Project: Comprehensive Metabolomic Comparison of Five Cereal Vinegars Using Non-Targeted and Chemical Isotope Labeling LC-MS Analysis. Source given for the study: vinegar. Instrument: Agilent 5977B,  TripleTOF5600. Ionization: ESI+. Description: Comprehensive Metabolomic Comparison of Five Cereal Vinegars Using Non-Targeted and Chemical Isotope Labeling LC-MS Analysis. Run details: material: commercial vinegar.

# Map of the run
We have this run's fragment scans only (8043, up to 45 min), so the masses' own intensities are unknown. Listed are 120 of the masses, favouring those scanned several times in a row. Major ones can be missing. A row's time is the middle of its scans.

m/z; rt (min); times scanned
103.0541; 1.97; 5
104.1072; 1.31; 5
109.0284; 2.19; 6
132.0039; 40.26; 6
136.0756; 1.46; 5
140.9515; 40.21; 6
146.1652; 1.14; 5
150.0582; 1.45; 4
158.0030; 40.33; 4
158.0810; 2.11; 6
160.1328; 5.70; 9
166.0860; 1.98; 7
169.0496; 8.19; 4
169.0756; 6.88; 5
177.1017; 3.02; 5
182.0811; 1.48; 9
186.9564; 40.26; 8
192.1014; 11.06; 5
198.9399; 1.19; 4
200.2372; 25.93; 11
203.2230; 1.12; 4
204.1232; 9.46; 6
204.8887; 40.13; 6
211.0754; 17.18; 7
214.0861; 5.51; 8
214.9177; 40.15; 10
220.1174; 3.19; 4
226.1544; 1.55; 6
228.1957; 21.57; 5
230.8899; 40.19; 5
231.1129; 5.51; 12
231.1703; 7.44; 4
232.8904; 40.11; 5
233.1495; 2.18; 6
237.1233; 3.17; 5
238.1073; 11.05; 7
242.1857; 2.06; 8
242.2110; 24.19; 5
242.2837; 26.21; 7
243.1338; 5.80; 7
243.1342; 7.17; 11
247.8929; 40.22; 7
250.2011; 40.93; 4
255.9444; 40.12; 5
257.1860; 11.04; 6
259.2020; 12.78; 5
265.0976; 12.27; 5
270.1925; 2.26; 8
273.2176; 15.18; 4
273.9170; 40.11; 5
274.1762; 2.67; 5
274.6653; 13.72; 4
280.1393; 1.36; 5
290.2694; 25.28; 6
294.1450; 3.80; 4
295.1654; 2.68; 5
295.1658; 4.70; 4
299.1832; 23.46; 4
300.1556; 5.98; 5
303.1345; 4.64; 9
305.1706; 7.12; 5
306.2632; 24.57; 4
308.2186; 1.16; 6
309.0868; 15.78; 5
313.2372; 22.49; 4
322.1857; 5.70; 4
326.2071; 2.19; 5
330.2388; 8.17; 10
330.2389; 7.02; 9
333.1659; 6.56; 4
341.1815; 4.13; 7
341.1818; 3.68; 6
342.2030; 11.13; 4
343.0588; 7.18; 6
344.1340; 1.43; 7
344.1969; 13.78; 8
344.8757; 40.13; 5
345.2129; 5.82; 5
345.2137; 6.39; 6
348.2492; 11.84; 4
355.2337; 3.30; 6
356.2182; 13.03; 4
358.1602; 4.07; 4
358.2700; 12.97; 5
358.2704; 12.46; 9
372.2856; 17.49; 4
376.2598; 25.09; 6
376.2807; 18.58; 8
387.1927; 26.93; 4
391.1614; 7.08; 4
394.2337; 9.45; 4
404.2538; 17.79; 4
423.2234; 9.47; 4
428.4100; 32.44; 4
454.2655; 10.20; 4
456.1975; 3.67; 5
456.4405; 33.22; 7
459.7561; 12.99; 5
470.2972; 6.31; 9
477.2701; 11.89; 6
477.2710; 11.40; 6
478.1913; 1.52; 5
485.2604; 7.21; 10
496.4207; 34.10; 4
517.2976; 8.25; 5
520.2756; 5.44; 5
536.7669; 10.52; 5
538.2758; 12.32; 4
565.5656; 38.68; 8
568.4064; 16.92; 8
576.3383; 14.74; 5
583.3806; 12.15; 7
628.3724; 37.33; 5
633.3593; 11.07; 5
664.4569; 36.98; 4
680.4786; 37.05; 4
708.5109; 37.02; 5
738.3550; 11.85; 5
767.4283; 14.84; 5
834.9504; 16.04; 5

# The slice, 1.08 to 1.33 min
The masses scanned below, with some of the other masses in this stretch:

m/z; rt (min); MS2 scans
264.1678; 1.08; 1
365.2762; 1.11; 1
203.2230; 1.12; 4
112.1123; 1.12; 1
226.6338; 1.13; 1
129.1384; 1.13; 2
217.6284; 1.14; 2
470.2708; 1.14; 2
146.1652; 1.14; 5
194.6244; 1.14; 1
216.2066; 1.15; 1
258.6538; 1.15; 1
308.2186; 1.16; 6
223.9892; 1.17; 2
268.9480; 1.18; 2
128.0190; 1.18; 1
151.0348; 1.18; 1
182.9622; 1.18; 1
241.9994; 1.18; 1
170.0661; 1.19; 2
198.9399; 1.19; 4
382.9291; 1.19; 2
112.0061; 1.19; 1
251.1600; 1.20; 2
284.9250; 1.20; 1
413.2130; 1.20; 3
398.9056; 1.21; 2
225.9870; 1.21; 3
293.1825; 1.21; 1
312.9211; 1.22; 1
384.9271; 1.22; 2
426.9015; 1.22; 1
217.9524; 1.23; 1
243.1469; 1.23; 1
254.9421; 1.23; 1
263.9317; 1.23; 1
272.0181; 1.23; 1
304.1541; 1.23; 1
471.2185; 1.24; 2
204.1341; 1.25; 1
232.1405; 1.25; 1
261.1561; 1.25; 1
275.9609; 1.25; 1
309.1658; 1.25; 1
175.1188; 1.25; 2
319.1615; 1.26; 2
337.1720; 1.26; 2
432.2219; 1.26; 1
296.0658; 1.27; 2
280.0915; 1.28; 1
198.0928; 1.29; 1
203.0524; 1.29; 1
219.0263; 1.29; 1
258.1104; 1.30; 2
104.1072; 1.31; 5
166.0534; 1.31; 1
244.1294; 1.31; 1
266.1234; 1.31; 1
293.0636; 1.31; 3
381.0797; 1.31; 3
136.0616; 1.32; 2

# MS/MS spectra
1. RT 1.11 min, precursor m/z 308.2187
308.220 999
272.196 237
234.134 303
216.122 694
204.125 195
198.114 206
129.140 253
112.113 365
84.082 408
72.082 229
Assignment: Small ions: 112.113 C7H14N+.

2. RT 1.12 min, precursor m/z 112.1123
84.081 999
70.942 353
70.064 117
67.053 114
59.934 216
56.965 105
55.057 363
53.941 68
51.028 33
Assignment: The ion is C7H14N+. May be an in-source fragment. Much of the strong signal is not assigned to this ion.

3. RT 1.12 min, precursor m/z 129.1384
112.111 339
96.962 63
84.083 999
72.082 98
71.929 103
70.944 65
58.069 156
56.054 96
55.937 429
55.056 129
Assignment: Ion formula probably C7H17N2+. A better scan would help confirm this. Much of the strong signal is not assigned to this ion.

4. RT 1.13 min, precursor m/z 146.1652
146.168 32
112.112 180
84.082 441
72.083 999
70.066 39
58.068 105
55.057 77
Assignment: The ion is C7H20N3+. A better scan would help confirm this. Much of the strong signal is not assigned to this ion.

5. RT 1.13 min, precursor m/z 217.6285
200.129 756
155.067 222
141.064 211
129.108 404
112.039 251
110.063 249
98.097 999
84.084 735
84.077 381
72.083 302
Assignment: No annotation.

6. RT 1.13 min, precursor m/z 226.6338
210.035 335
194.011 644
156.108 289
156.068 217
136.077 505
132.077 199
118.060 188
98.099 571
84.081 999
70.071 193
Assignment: Unknown.

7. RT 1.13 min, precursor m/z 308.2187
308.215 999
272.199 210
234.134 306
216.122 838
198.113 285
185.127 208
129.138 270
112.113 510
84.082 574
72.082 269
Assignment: Losses from the precursor: 2 H2O to 272.199. Small ions: 84.082 C5H10N+. Possible markers: 84.082 (lysine or pipecolate immonium).

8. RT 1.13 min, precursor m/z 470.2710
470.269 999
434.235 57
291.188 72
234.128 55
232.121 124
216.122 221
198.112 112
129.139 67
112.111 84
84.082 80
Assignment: Ion formula probably C19H40N3O10+. Confidence 0.58.
Fragment ions:
  112.111 C7H14N+
  129.139 C7H17N2+
  198.112 C10H16NO3+
  216.122 C10H18NO4+
  232.121 C13H16N2O2+•
  234.128 C17H16N+
  470.269 C19H40N3O10+ precursor
Possible structures for C19H39N3O10 [M+H]+ (probability):
  20% O=C(CNCCCCNCCCNCC(=O)C(O)C(O)C(O)CO)C(O)C(O)C(O)CO
  80% something else

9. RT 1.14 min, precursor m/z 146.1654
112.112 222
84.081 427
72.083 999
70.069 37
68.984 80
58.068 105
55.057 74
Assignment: The ion is C7H20N3+. A better scan would help confirm this. Much of the strong signal is not assigned to this ion.

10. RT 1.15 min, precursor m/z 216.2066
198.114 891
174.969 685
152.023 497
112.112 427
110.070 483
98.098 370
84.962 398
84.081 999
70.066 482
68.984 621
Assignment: Small ions: 112.112 C7H14N+, 84.081 C5H10N+, 70.066 C4H8N+. Possible markers: 84.081 (lysine or pipecolate immonium), 70.066 (proline immonium).

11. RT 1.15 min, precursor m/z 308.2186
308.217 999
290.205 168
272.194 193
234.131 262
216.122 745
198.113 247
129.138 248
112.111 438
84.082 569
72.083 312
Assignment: Not annotated.

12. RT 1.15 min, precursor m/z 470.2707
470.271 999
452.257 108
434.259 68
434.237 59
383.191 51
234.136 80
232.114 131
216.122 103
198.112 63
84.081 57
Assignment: Ion formula probably C19H40N3O10+.

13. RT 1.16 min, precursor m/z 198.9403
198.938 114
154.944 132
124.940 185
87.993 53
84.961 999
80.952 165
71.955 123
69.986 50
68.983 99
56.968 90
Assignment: Reads as inorganic or metal-containing ion. Confidence 0.80.

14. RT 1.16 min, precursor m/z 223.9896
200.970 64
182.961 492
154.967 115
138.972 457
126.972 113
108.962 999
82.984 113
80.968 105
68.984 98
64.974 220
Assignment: Reads as inorganic or metal-containing ion. Confidence 0.80.

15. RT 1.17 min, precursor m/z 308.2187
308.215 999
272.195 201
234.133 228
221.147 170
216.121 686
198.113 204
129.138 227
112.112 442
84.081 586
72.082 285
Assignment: Small ions: 129.138 C7H17N2+, 112.112 C7H14N+, 84.081 C5H10N+. Possible markers: 84.081 (lysine or pipecolate immonium).

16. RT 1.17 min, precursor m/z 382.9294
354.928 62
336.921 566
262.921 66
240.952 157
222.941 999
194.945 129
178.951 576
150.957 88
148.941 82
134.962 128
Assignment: Reads as inorganic or metal-containing ion. Confidence 0.80.

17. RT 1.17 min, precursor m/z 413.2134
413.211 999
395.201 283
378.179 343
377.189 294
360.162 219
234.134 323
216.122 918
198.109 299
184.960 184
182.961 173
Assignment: Unassigned.

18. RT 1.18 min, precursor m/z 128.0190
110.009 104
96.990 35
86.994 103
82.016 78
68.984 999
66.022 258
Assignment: Likely magnesium adduct ion: MgC3H6NO3+. Confidence 0.56.

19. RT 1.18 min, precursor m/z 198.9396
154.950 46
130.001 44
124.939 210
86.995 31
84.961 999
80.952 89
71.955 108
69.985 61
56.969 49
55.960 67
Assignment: Reads as inorganic or metal-containing ion. Confidence 0.80.

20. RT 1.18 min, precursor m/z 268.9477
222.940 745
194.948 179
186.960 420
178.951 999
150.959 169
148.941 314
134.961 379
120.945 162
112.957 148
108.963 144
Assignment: Reads as inorganic or metal-containing ion. Confidence 0.80.

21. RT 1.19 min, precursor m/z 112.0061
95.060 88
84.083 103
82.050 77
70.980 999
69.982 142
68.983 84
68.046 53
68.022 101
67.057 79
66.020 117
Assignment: Ion formula probably CH6NO3S+. Much of the strong signal is not assigned to this ion.

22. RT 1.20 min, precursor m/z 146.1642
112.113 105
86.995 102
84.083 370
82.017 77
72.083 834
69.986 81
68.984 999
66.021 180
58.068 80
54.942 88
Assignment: The ion is C7H20N3+. Much of the strong signal is not assigned to this ion.

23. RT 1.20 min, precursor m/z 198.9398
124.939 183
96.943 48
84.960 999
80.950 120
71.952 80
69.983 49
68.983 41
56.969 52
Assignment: Reads as inorganic or metal-containing ion. Confidence 0.80.

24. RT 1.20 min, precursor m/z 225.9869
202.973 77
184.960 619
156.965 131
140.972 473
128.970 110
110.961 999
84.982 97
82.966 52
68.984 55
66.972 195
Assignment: Reads as inorganic or metal-containing ion. Confidence 0.80.

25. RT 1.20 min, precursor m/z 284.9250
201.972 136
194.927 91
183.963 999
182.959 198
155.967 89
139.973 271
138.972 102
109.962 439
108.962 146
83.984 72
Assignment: Reads as inorganic or metal-containing ion. Confidence 0.80.

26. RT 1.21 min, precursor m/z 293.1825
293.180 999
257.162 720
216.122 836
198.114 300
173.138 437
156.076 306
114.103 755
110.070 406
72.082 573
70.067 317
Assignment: Losses from the precursor: 2 H2O to 257.162.

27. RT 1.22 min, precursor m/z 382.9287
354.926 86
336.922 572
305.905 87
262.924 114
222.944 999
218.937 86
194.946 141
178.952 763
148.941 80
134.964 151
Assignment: Reads as inorganic or metal-containing ion. Confidence 0.80.

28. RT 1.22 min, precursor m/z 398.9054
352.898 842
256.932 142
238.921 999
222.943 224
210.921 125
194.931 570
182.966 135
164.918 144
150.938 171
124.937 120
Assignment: Reads as inorganic or metal-containing ion. Confidence 0.80.

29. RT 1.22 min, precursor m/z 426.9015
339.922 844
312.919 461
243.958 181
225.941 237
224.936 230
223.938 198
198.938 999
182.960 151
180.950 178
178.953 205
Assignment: Reads as inorganic or metal-containing ion. Confidence 0.65.

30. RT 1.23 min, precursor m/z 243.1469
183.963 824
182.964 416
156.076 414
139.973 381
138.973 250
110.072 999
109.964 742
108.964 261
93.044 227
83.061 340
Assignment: Small ions: 93.044 C5H5N2+, 83.061 C4H7N2+.

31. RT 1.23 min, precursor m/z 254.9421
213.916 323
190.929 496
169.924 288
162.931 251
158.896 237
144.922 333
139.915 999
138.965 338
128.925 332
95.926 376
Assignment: Reads as inorganic or metal-containing ion. Confidence 0.65.

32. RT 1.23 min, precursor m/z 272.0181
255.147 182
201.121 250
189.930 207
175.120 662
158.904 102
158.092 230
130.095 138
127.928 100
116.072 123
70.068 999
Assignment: Small ions: 116.072 C5H10NO2+.

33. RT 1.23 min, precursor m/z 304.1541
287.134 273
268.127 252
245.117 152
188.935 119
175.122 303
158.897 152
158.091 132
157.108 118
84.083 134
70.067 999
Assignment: Ion formula probably C17H22NO4+. Much of the strong signal is not assigned to this ion.

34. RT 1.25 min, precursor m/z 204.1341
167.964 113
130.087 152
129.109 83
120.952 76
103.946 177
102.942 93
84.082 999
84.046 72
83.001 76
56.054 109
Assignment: Likely formula C8H17N3O3 ([M+H]+, ion C8H18N3O3+). Confidence 0.77. Class: Carboxylic acids and derivatives.
Fragment ions:
  84.082 C5H10N+
  130.087 C6H12NO2+ (loss of C2H6N2O)
Possible structures for C8H17N3O3 [M+H]+ (probability):
  18% GK dipeptide, NCCCCC(NC(=O)CN)C(=O)O
  6% lysylglycine, NCCCCC(N)C(=O)NCC(=O)O
  76% something else

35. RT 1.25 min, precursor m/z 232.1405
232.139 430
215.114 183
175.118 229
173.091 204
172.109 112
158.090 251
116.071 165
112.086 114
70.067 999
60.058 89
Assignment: Losses from the precursor: NH3 to 215.114. Small ions: 112.086 C5H10N3+.

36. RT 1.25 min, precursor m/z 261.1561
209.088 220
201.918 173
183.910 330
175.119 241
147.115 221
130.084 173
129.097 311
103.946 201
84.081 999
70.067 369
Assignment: Ion formula probably C10H21N4O4+. Much of the strong signal is not assigned to this ion.

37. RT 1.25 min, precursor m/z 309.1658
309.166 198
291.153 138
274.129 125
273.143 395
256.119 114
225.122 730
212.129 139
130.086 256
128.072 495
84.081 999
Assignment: Likely fructosyl-lysine, NC(CCCCNCC(=O)C(O)C(O)C(O)CO)C(=O)O (C12H24N2O7, [M+H]+). Confidence 0.80. Class: Carboxylic acids and derivatives.
Fragment ions:
  84.081 C5H10N+
  128.072 C6H10NO2+
  130.086 C6H12NO2+ (*CCCCC(N)C(=O)O)
  212.129 C11H18NO3+
  256.119 C12H18NO5+ (loss of 2 H2O + NH3)
  274.129 C12H20NO6+ (loss of H2O + NH3)
  309.166 C12H25N2O7+ precursor
Possible structures for C12H24N2O7 [M+H]+ (probability):
  80% fructosyl-lysine, NC(CCCCNCC(=O)C(O)C(O)C(O)CO)C(=O)O
  20% something else

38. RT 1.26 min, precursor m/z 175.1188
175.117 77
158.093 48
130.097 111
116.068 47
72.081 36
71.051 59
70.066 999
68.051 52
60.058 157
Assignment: The ion is C6H15N4O2+. May be an in-source fragment.

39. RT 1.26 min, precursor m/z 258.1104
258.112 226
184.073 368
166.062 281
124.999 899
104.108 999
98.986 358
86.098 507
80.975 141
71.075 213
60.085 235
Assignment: [M+H]+ of Glycero-3-phosphocholine (C8H20NO6P); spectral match. C[N+](C)(C)CCOP(=O)([O-])OCC(O)CO Ambiguous: LPE O-3:0 (CCCOCC(O)COP(=O)(O)OCCN) fits too. (Lipids and lipid-like molecules > Glycerophospholipids).
Fragment ions:
  124.999 C2H6O4P+
  184.073 C5H15NO4P+ (loss of C3H6O2)
  258.112 C8H21NO6P+ precursor

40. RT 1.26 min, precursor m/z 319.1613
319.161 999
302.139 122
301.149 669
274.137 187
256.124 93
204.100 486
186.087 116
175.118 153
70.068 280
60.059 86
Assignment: The ion is C12H23N4O6+. This ion alone may not settle the call.

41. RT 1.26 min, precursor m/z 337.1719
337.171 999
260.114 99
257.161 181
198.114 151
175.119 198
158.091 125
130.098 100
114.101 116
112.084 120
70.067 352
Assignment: Ion formula probably C12H25N4O7+. This ion alone may not settle the call.

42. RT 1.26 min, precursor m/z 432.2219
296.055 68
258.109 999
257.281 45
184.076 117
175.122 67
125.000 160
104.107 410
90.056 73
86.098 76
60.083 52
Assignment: Small ions: 104.107 C5H14NO+, 90.056 C3H8NO2+. Possible markers: 104.107 (choline).

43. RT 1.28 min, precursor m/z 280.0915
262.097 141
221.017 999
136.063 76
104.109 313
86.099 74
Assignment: Elutes with scan 39, and the two masses fit one molecule, C8H20NO6P, as [M+H]+ there and [M+Na]+ here. That would make the ion C8H20NNaO6P+.

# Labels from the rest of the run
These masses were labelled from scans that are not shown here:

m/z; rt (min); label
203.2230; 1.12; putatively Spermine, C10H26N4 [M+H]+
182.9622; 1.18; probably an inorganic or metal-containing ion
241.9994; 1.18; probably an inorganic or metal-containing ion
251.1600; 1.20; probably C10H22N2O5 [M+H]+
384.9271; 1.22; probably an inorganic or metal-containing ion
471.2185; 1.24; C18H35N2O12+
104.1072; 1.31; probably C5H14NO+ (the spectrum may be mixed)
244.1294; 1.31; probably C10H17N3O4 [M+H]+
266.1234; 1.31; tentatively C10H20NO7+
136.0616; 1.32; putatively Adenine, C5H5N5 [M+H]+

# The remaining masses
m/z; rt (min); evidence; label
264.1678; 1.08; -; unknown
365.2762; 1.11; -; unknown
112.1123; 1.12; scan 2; probably C7H14N+ (the spectrum may be mixed)
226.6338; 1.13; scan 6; unknown
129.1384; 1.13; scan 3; tentatively C7H17N2+ (the spectrum may be mixed)
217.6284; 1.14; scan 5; unknown
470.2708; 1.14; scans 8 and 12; tentatively C19H40N3O10+
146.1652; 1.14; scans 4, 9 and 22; probably C7H20N3+ (the spectrum may be mixed)
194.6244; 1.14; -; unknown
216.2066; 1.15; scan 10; unknown
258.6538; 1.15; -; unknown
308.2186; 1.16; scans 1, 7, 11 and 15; unknown
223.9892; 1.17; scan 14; probably an inorganic or metal-containing ion
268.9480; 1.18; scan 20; probably an inorganic or metal-containing ion
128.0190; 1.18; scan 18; probably a magnesium adduct ion
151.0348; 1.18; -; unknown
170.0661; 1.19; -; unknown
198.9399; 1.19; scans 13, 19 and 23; probably an inorganic or metal-containing ion
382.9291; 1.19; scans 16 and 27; probably an inorganic or metal-containing ion
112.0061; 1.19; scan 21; tentatively CH6NO3S+ (the spectrum may be mixed)
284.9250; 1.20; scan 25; probably an inorganic or metal-containing ion
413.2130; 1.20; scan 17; unknown
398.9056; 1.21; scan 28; probably an inorganic or metal-containing ion
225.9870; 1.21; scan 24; probably an inorganic or metal-containing ion
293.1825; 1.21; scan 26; unknown
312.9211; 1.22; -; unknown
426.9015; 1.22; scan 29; probably an inorganic or metal-containing ion
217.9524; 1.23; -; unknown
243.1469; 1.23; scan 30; unknown
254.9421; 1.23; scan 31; probably an inorganic or metal-containing ion
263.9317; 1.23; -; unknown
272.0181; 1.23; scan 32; unknown
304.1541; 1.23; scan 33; tentatively C17H22NO4+ (the spectrum may be mixed)
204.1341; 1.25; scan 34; probably C8H17N3O3 [M+H]+
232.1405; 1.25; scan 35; unknown
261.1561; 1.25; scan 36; tentatively C10H21N4O4+ (the spectrum may be mixed)
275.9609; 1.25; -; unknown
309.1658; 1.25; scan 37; likely fructosyl-lysine, C12H24N2O7 [M+H]+
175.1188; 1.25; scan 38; probably C6H15N4O2+
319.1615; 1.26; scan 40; probably C12H23N4O6+
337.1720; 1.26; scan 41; tentatively C12H25N4O7+
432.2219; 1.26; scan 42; unknown
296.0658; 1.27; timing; probably [M+K]+ of the molecule that gives 258.1104 (putatively Glycero-3-phosphocholine or an isomer)
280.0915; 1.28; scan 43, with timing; probably [M+Na]+ of the molecule that gives 258.1104 (putatively Glycero-3-phosphocholine or an isomer)
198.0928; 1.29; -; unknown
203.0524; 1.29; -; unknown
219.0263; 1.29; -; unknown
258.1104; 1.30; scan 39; putatively Glycero-3-phosphocholine or an isomer, C8H20NO6P [M+H]+
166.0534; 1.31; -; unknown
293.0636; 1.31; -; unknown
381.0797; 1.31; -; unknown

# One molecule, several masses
- At 1.30 min, 3 masses probably come from one molecule, putatively Glycero-3-phosphocholine or an isomer (C8H20NO6P): 258.1104 [M+H]+, 280.0915 [M+Na]+ and 296.0658 [M+K]+.